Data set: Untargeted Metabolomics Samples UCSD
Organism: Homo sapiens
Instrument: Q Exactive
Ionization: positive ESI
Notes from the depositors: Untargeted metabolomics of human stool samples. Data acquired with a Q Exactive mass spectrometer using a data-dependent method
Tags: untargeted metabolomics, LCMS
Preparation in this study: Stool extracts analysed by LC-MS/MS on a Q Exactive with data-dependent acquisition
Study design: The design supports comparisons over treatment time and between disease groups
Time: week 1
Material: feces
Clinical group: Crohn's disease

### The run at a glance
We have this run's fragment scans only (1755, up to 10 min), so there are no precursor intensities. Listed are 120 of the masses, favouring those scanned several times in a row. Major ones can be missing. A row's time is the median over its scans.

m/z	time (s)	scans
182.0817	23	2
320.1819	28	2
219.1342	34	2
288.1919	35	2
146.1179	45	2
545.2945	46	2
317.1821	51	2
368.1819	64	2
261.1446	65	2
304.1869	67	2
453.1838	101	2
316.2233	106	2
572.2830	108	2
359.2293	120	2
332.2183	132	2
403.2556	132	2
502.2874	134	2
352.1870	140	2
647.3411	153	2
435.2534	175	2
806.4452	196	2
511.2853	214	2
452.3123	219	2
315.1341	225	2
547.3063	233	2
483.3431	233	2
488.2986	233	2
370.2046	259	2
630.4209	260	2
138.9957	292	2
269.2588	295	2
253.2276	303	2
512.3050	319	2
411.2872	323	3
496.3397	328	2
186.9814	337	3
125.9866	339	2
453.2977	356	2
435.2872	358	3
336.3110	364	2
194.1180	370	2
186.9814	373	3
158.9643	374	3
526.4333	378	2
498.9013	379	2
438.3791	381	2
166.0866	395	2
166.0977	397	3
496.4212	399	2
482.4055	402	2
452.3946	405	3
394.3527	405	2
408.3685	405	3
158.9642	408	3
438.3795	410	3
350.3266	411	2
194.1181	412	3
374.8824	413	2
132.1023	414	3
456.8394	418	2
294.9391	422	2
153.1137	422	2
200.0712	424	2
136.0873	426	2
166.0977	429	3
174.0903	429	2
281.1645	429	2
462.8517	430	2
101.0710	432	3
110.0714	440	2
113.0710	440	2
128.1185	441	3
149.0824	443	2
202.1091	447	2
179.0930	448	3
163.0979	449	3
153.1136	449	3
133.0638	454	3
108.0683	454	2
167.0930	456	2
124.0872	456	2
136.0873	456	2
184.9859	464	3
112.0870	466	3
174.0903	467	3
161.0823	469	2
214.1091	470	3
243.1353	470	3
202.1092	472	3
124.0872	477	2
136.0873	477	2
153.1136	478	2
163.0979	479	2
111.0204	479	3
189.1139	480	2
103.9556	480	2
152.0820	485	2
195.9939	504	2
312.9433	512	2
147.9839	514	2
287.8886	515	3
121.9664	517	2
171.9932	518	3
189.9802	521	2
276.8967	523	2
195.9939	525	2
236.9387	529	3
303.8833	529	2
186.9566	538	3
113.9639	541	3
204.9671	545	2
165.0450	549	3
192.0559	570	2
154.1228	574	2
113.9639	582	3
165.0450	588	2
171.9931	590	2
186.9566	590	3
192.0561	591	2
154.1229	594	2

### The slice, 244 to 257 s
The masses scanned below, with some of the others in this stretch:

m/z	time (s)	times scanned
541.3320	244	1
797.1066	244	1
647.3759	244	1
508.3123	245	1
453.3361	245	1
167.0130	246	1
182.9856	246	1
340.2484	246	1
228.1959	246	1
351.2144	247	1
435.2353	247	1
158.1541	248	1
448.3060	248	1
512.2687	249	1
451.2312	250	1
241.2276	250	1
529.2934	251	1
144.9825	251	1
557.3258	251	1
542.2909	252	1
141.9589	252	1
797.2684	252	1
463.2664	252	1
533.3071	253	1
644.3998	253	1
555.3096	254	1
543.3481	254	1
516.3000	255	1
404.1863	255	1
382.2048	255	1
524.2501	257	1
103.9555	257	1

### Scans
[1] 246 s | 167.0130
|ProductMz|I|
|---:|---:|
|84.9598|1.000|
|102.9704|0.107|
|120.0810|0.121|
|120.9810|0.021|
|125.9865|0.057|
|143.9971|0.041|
Probably not a sample metabolite as such: calcium adduct ion, CaC5H7N2O2+.

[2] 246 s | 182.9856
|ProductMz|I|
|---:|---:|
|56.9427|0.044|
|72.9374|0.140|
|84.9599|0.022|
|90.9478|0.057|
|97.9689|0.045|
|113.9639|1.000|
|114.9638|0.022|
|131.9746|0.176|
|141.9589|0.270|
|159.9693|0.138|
Reads as inorganic or metal-containing ion.

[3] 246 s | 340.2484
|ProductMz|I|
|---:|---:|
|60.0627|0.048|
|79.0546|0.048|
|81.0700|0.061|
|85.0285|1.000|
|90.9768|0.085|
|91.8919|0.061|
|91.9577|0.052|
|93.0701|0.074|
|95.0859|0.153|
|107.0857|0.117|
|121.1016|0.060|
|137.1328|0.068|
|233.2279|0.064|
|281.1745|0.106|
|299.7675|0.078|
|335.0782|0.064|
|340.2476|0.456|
Ion formula C19H34NO4+; adduct and structure open. Likely class: Fatty Acyls.
Peak assignments:
340.2476 C19H34NO4+ (precursor)
281.1745 C16H25O4+ loss of C3H9N
137.1328 C10H17+
121.1016 C9H13+
107.0857 C8H11+
95.0859 C7H11+
93.0701 C7H9+
85.0285 C4H5O2+
81.0700 C6H9+
79.0546 C6H7+

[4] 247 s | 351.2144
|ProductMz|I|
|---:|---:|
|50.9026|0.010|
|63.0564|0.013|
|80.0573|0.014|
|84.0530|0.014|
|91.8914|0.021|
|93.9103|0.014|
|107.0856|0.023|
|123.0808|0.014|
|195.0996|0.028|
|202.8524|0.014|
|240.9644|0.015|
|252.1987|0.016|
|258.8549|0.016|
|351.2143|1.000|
Ion formula C18H32NaO5+; adduct and structure open. Another ion of the same compound would help confirm this.

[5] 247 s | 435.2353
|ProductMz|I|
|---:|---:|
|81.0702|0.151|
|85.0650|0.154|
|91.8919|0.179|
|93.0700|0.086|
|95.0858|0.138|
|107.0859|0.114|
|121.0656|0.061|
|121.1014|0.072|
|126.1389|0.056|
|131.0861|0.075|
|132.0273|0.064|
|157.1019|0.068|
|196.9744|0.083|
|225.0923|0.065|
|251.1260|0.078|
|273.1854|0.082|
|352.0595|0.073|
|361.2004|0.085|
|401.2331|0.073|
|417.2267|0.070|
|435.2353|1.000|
Ion C22H36NaO7+, likely [M+Na]+ of C22H36O7; structure open. Another ion of the same compound would help confirm this.
Peak assignments:
435.2353 C22H36NaO7+ (precursor)
417.2267 C22H34NaO6+ loss of H2O
273.1854 C18H25O2+
251.1260 C12H20NaO4+ loss of C10H16O3
225.0923 C15H13O2+
157.1019 C12H13+
131.0861 C10H11+
121.1014 C9H13+
121.0656 C8H9O+
107.0859 C8H11+
95.0858 C7H11+
93.0700 C7H9+
85.0650 C5H9O+
81.0702 C6H9+

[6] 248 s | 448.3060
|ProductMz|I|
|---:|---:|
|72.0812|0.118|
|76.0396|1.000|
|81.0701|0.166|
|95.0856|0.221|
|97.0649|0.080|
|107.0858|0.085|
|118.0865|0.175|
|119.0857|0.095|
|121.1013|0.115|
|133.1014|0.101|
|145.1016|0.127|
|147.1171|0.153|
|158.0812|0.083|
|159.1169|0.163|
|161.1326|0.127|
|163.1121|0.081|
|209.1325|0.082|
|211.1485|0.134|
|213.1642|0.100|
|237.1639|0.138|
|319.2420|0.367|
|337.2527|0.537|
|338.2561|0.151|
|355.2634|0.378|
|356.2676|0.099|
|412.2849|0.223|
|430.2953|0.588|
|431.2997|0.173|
Ion formula C26H42NO5+; adduct and structure open. A better scan would help confirm this.
Peak assignments:
430.2953 C26H40NO4+ loss of H2O
412.2849 C26H38NO3+ loss of 2 H2O
355.2634 C24H35O2+ loss of C2H7NO3
337.2527 C24H33O+
319.2420 C24H31+
237.1639 C18H21+
213.1642 C16H21+
211.1485 C16H19+
209.1325 C16H17+
163.1121 C11H15O+
161.1326 C12H17+
159.1169 C12H15+
158.0812 C7H12NO3+
147.1171 C11H15+
145.1016 C11H13+
133.1014 C10H13+
121.1013 C9H13+
119.0857 C9H11+
118.0865 C5H12NO2+
107.0858 C8H11+
97.0649 C6H9O+
95.0856 C7H11+
81.0701 C6H9+
76.0396 C2H6NO2+
72.0812 C4H10N+

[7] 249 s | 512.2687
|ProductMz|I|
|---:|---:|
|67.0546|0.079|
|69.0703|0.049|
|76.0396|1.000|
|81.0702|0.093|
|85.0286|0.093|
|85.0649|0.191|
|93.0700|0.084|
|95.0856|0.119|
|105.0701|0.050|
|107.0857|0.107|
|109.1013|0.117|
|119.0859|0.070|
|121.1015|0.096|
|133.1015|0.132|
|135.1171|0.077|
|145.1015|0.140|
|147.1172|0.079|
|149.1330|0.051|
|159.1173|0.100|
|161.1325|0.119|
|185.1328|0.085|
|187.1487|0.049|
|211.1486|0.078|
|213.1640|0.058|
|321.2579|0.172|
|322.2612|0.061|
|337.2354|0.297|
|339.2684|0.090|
Ion C26H42NO7S+, likely [M+H]+ of C26H41NO7S; structure open.
Peak assignments:
339.2684 C24H35O+ loss of C2H7NO6S
321.2579 C24H33+
213.1640 C16H21+
211.1486 C16H19+
187.1487 C14H19+
185.1328 C14H17+
161.1325 C12H17+
159.1173 C12H15+
149.1330 C11H17+
147.1172 C11H15+
145.1015 C11H13+
135.1171 C10H15+
133.1015 C10H13+
121.1015 C9H13+
119.0859 C9H11+
109.1013 C8H13+
107.0857 C8H11+
105.0701 C8H9+
95.0856 C7H11+
93.0700 C7H9+
85.0649 C5H9O+
85.0286 C4H5O2+
81.0702 C6H9+
76.0396 C2H6NO2+
69.0703 C5H9+
67.0546 C5H7+
Chance of each structure:
CC(CCC(=O)NCC(=O)O)C1CCC2C3CC=C4CC(OS(=O)(=O)O)CCC4(C)C3CCC12C as [M+H]+, p=27%
CC(CCC(=O)NCC(=O)O)C1CCC2C3C(O)CC4CC(OS(=O)(=O)O)CCC4(C)C3CCC12C as [M+H-H2O]+, p=5%
none of these, p=68%

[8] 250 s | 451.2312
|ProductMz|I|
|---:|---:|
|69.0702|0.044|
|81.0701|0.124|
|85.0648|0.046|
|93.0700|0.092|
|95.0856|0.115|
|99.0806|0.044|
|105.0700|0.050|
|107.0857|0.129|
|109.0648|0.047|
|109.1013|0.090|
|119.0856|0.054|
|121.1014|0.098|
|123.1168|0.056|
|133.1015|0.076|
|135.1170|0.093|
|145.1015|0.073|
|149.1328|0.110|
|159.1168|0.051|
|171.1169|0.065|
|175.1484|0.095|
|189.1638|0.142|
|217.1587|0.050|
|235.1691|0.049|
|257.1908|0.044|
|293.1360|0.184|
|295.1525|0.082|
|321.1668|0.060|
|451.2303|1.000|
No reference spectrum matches. Candidate ion formulas, none certain: C22H36NaO8+ 0.12. Fragments with one fitting formula: 171.1169 C13H15+, 159.1168 C12H15+, 149.1328 C11H17+, 145.1015 C11H13+, 135.1170 C10H15+, 133.1015 C10H13+, 123.1168 C9H15+, 121.1014 C9H13+, 119.0856 C9H11+, 109.1013 C8H13+, 109.0648 C7H9O+, 107.0857 C8H11+, 105.0700 C8H9+, 99.0806 C6H11O+, 95.0856 C7H11+, 93.0700 C7H9+, 85.0648 C5H9O+, 81.0701 C6H9+, 69.0702 C5H9+.

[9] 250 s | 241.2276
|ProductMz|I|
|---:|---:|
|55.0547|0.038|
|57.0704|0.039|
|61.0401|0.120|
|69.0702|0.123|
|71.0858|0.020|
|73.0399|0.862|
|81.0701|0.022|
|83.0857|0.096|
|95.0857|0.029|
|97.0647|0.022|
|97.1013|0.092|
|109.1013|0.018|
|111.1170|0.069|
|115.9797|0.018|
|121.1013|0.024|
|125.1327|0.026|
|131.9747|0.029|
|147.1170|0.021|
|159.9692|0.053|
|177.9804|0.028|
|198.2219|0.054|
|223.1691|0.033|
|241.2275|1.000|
Ion C14H29N2O+, likely [M+H]+ of C14H28N2O; structure open.
Peak assignments:
241.2275 C14H29N2O+ (precursor)
198.2219 C13H28N+ loss of HNCO
111.1170 C8H15+ loss of C6H14N2O
97.1013 C7H13+ loss of C7H16N2O
83.0857 C6H11+ loss of C8H18N2O
73.0399 C2H5N2O+ loss of C12H24
69.0702 C5H9+ loss of C9H20N2O
57.0704 C4H9+ loss of C10H20N2O
55.0547 C4H7+ loss of C10H22N2O
Chance of each structure for C14H28N2O [M+H]+:
4-undecylimidazolidin-2-one, CCCCCCCCCCCC1CNC(=O)N1, p=8%
5,5-dipentyl-1,3-diazinan-2-one, CCCCCC1(CCCCC)CNC(=O)NC1, p=7%
4,5,6-tri(propan-2-yl)-1,3-diazepan-2-one, CC(C)C1CNC(=O)NC(C(C)C)C1C(C)C, p=4%
CCCCCC1(CCCCC)CCNC(=O)N1 (in silico), p=3%
none of these, p=78%

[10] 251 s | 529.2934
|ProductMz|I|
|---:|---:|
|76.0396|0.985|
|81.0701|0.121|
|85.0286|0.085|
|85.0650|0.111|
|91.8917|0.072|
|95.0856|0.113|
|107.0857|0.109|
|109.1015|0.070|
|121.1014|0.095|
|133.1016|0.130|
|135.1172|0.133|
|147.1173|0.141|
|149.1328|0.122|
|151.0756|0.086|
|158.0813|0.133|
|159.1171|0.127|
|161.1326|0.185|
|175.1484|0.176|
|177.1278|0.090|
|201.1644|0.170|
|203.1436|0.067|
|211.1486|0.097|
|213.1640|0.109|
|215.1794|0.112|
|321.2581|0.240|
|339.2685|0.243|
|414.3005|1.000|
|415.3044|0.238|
Appears at about the same time as scan 7, and the two masses fit one molecule, C26H41NO7S, as [M+H]+ there and [M+NH4]+ here. Going by this scan only: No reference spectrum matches. No confident formula. Fragments with one fitting formula: 161.1326 C12H17+, 159.1171 C12H15+, 158.0813 C7H12NO3+, 151.0756 C9H11O2+, 149.1328 C11H17+, 147.1173 C11H15+, 135.1172 C10H15+, 133.1016 C10H13+, 121.1014 C9H13+, 109.1015 C8H13+, 107.0857 C8H11+, 95.0856 C7H11+, 85.0650 C5H9O+, 85.0286 C4H5O2+, 81.0701 C6H9+, 76.0396 C2H6NO2+.

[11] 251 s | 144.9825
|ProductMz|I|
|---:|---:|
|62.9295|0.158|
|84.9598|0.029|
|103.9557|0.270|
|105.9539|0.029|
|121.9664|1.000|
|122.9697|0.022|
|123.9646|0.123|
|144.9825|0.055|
Reads as inorganic or metal-containing ion.

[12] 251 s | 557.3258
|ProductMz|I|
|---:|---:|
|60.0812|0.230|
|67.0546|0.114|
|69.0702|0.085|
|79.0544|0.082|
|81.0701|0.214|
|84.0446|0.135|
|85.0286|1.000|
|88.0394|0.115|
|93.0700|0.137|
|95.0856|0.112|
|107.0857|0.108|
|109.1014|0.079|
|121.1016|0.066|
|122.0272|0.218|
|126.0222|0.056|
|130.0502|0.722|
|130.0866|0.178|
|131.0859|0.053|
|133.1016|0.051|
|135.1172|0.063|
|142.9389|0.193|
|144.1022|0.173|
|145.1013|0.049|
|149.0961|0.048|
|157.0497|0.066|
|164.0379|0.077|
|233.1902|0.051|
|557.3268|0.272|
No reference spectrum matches. Candidate ion formulas, none certain: C28H49N2O7S+ 0.22. Fragments with one fitting formula: 157.0497 C7H9O4+, 144.1022 C7H14NO2+, 135.1172 C10H15+, 133.1016 C10H13+, 131.0859 C10H11+, 130.0866 C6H12NO2+, 130.0502 C5H8NO3+, 121.1016 C9H13+, 109.1014 C8H13+, 107.0857 C8H11+, 95.0856 C7H11+, 93.0700 C7H9+, 88.0394 C3H6NO2+, 85.0286 C4H5O2+, 84.0446 C4H6NO+, 81.0701 C6H9+, 79.0544 C6H7+, 69.0702 C5H9+, 67.0546 C5H7+, 60.0812 C3H10N+.

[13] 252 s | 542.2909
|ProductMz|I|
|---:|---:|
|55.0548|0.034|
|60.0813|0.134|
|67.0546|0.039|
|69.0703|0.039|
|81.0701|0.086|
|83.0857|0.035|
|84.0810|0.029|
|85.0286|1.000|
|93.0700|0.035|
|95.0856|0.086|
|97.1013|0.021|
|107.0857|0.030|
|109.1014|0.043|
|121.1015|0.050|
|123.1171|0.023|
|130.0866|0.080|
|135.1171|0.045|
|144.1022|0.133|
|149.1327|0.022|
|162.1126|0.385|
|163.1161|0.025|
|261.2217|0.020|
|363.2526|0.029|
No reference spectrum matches. Candidate ion formulas, none certain: C34H40NO5+ 0.73. If C34H40NO5+: fragments: 162.1126 C7H16NO3+, 144.1022 C7H14NO2+, 135.1171 C10H15+, 130.0866 C6H12NO2+, 121.1015 C9H13+, 109.1014 C8H13+, 95.0856 C7H11+, 85.0286 C4H5O2+, 81.0701 C6H9+, 60.0813 C3H10N+.

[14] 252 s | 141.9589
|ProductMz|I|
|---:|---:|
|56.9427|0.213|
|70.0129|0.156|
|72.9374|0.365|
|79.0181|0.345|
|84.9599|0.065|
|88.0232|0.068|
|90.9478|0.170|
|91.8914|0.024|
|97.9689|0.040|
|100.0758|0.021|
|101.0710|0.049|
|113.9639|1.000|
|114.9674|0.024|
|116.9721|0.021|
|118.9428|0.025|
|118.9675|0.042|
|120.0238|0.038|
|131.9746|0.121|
Reads as inorganic or metal-containing ion.

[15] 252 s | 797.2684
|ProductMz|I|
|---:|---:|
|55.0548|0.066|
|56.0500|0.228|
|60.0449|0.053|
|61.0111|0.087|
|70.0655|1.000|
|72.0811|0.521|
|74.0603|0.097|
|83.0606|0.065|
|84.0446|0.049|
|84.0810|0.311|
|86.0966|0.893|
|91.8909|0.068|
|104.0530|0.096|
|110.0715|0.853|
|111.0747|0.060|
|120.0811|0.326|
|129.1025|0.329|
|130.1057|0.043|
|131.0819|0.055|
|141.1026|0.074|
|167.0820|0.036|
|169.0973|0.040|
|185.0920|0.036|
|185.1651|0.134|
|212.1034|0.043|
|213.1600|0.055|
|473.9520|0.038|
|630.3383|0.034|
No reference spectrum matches. No confident formula. Fragments with one fitting formula: 141.1026 C7H13N2O+, 131.0819 C5H11N2O2+, 129.1025 C6H13N2O+, 120.0811 C8H10N+, 110.0715 C5H8N3+, 86.0966 C5H12N+, 84.0810 C5H10N+, 83.0606 C4H7N2+, 74.0603 C3H8NO+, 72.0811 C4H10N+, 70.0655 C4H8N+, 60.0449 C2H6NO+, 56.0500 C3H6N+, 55.0548 C4H7+.

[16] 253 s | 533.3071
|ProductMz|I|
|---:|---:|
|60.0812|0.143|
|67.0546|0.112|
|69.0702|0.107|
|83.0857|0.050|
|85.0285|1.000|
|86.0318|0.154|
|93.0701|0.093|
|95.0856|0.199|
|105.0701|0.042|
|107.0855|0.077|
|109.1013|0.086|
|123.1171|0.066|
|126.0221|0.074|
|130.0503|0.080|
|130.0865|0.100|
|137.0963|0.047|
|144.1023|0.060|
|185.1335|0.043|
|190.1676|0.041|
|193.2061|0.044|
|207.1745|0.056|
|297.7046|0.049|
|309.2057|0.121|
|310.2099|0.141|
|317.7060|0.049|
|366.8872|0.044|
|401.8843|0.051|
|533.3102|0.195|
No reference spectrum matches. Candidate ion formulas, none certain: C25H45N2O10+ 0.39. Fragments with one fitting formula: 144.1023 C7H14NO2+, 130.0865 C6H12NO2+, 130.0503 C5H8NO3+, 123.1171 C9H15+, 109.1013 C8H13+, 107.0855 C8H11+, 95.0856 C7H11+, 93.0701 C7H9+, 85.0285 C4H5O2+, 83.0857 C6H11+, 69.0702 C5H9+, 67.0546 C5H7+, 60.0812 C3H10N+.

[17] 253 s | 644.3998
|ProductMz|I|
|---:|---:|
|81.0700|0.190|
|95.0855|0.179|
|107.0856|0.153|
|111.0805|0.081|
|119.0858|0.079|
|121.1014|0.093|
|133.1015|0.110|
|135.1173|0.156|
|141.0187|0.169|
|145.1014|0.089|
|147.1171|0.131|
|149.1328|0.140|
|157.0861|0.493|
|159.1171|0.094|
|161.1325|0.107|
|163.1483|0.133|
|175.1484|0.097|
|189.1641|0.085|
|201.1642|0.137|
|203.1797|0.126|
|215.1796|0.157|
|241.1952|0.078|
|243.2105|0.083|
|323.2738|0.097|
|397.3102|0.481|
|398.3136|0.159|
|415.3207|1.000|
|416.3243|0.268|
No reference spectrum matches. No confident formula. Fragments with one fitting formula: 163.1483 C12H19+, 161.1325 C12H17+, 159.1171 C12H15+, 157.0861 C8H13O3+, 149.1328 C11H17+, 147.1171 C11H15+, 145.1014 C11H13+, 141.0187 C6H5O4+, 135.1173 C10H15+, 133.1015 C10H13+, 121.1014 C9H13+, 119.0858 C9H11+, 111.0805 C7H11O+, 107.0856 C8H11+, 95.0855 C7H11+, 81.0700 C6H9+.

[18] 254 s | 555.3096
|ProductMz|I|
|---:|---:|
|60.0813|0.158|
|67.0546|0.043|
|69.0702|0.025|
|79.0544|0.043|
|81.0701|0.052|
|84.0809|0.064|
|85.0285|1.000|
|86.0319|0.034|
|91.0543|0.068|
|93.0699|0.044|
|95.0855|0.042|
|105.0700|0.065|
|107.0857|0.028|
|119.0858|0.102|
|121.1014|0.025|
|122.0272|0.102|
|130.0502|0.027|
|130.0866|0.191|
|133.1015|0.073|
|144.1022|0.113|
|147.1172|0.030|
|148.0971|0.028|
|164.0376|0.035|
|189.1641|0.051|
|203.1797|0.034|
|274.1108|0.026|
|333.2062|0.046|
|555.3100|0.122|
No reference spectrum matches. Candidate ion formulas, none certain: C28H47N2O7S+ 0.26. Fragments with one fitting formula: 144.1022 C7H14NO2+, 133.1015 C10H13+, 130.0866 C6H12NO2+, 119.0858 C9H11+, 105.0700 C8H9+, 91.0543 C7H7+, 85.0285 C4H5O2+, 84.0809 C5H10N+, 81.0701 C6H9+, 60.0813 C3H10N+.

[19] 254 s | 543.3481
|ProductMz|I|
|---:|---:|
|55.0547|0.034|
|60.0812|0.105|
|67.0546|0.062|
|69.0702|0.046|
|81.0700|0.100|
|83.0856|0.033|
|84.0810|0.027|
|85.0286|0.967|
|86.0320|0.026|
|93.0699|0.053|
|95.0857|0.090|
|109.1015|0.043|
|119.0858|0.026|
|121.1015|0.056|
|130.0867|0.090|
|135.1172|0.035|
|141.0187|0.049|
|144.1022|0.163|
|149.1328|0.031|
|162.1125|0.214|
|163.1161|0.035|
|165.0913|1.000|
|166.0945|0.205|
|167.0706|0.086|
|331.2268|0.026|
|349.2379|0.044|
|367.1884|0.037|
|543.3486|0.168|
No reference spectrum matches. No confident formula. Fragments with one fitting formula: 167.0706 C9H11O3+, 165.0913 C10H13O2+, 162.1125 C7H16NO3+, 144.1022 C7H14NO2+, 130.0867 C6H12NO2+, 121.1015 C9H13+, 95.0857 C7H11+, 93.0699 C7H9+, 85.0286 C4H5O2+, 81.0700 C6H9+, 67.0546 C5H7+, 60.0812 C3H10N+.

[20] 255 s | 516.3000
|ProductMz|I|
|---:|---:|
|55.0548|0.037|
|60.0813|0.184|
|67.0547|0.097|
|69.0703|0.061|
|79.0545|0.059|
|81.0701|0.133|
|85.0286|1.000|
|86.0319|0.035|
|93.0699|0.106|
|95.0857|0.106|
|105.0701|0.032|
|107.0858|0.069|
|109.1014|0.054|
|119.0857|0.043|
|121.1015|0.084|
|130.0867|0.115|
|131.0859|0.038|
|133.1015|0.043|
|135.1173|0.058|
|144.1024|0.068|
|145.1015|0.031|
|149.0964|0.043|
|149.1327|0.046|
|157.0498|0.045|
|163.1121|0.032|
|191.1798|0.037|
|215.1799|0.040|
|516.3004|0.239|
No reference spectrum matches. Candidate ion formulas, none certain: C26H46NO7S+ 0.43. Fragments with one fitting formula: 144.1024 C7H14NO2+, 135.1173 C10H15+, 130.0867 C6H12NO2+, 121.1015 C9H13+, 109.1014 C8H13+, 107.0858 C8H11+, 95.0857 C7H11+, 93.0699 C7H9+, 85.0286 C4H5O2+, 81.0701 C6H9+, 79.0545 C6H7+, 69.0703 C5H9+, 67.0547 C5H7+, 60.0813 C3H10N+.

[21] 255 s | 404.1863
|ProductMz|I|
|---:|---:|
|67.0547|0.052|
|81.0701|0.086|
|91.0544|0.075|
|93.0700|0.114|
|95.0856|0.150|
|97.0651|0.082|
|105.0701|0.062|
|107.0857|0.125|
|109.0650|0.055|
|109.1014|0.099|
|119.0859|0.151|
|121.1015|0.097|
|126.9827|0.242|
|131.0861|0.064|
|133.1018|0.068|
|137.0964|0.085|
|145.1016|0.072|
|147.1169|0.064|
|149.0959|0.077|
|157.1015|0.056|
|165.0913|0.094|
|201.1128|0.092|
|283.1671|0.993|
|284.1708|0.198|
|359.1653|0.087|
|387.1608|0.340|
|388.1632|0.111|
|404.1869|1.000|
Ion C20H31NNaO4S+, likely [M+Na]+ of C20H31NO4S; structure open. Another ion of the same compound would help confirm this.
Peak assignments:
404.1869 C20H31NNaO4S+ (precursor)
387.1608 C20H28NaO4S+ loss of NH3
359.1653 C19H28NaO3S+ loss of CH3NO
283.1671 C17H24NaO2+ loss of C3H7NO2S
201.1128 C10H17O4+
165.0913 C10H13O2+
157.1015 C12H13+
149.0959 C10H13O+
147.1169 C11H15+
145.1016 C11H13+
137.0964 C9H13O+
133.1018 C10H13+
131.0861 C10H11+
126.9827 C3H4NaO2S+
121.1015 C9H13+
119.0859 C9H11+
109.1014 C8H13+
109.0650 C7H9O+
107.0857 C8H11+
105.0701 C8H9+
97.0651 C6H9O+
95.0856 C7H11+
93.0700 C7H9+
91.0544 C7H7+
81.0701 C6H9+
67.0547 C5H7+

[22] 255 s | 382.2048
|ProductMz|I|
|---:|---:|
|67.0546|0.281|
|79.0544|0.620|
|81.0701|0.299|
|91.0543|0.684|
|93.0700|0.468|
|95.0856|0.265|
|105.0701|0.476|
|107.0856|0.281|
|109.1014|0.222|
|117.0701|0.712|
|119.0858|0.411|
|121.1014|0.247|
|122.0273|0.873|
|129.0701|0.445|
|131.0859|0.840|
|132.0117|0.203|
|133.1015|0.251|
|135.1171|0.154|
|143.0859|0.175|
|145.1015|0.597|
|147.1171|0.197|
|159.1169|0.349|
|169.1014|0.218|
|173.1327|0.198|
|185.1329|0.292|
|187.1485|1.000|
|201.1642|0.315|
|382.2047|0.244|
Elutes with scan 21, and the two masses fit one molecule, C20H31NO4S, as [M+Na]+ there and [M+H]+ here. The ion is then C20H32NO4S+.
Peak assignments:
382.2047 C20H32NO4S+ (precursor)
201.1642 C15H21+ loss of C5H11NO4S
187.1485 C14H19+ loss of C6H13NO4S
185.1329 C14H17+ loss of C6H15NO4S
173.1327 C13H17+
169.1014 C13H13+
159.1169 C12H15+
147.1171 C11H15+
145.1015 C11H13+
143.0859 C11H11+
135.1171 C10H15+
133.1015 C10H13+
132.0117 C4H6NO2S+
131.0859 C10H11+
129.0701 C10H9+
122.0273 C3H8NO2S+
121.1014 C9H13+
119.0858 C9H11+
117.0701 C9H9+
109.1014 C8H13+
107.0856 C8H11+
105.0701 C8H9+
95.0856 C7H11+
93.0700 C7H9+
91.0543 C7H7+
81.0701 C6H9+
79.0544 C6H7+
67.0546 C5H7+

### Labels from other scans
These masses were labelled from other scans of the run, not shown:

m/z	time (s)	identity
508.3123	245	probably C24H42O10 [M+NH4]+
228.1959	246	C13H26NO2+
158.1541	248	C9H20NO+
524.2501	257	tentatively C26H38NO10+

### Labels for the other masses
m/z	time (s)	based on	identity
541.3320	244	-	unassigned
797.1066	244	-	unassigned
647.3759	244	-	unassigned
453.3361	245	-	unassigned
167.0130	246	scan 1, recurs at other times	probably a calcium adduct ion (perhaps background, or a peak's tail)
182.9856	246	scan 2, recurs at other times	probably an inorganic or metal-containing ion (perhaps background, or a peak's tail)
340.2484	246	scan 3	C19H34NO4+
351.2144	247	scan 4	probably C18H32NaO5+
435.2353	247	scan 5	probably C22H36O7 [M+Na]+
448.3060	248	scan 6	probably C26H42NO5+
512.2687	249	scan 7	probably C26H41NO7S [M+H]+
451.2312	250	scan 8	unassigned
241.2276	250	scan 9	probably C14H28N2O [M+H]+
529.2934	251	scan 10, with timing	probably [M+NH4]+ of the molecule that gives 512.2687 (C26H41NO7S)
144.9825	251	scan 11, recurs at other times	probably an inorganic or metal-containing ion (perhaps background, or a peak's tail)
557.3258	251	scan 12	unassigned
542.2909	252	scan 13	unassigned
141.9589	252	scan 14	probably an inorganic or metal-containing ion
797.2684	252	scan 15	unassigned
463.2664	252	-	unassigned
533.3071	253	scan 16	unassigned
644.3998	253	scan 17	unassigned
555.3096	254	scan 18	unassigned
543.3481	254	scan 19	unassigned
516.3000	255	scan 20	unassigned
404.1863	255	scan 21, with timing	probably [M+Na]+ of the molecule that gives 382.2048 (C20H31NO4S)
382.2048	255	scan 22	probably C20H31NO4S [M+H]+
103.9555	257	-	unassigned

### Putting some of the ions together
- At 249 s, 2 masses probably come from one molecule, C26H41NO7S: 512.2687 [M+H]+ and 529.2934 [M+NH4]+.
- At 255 s, 2 masses probably come from one molecule, C20H31NO4S: 382.2048 [M+H]+ and 404.1863 [M+Na]+.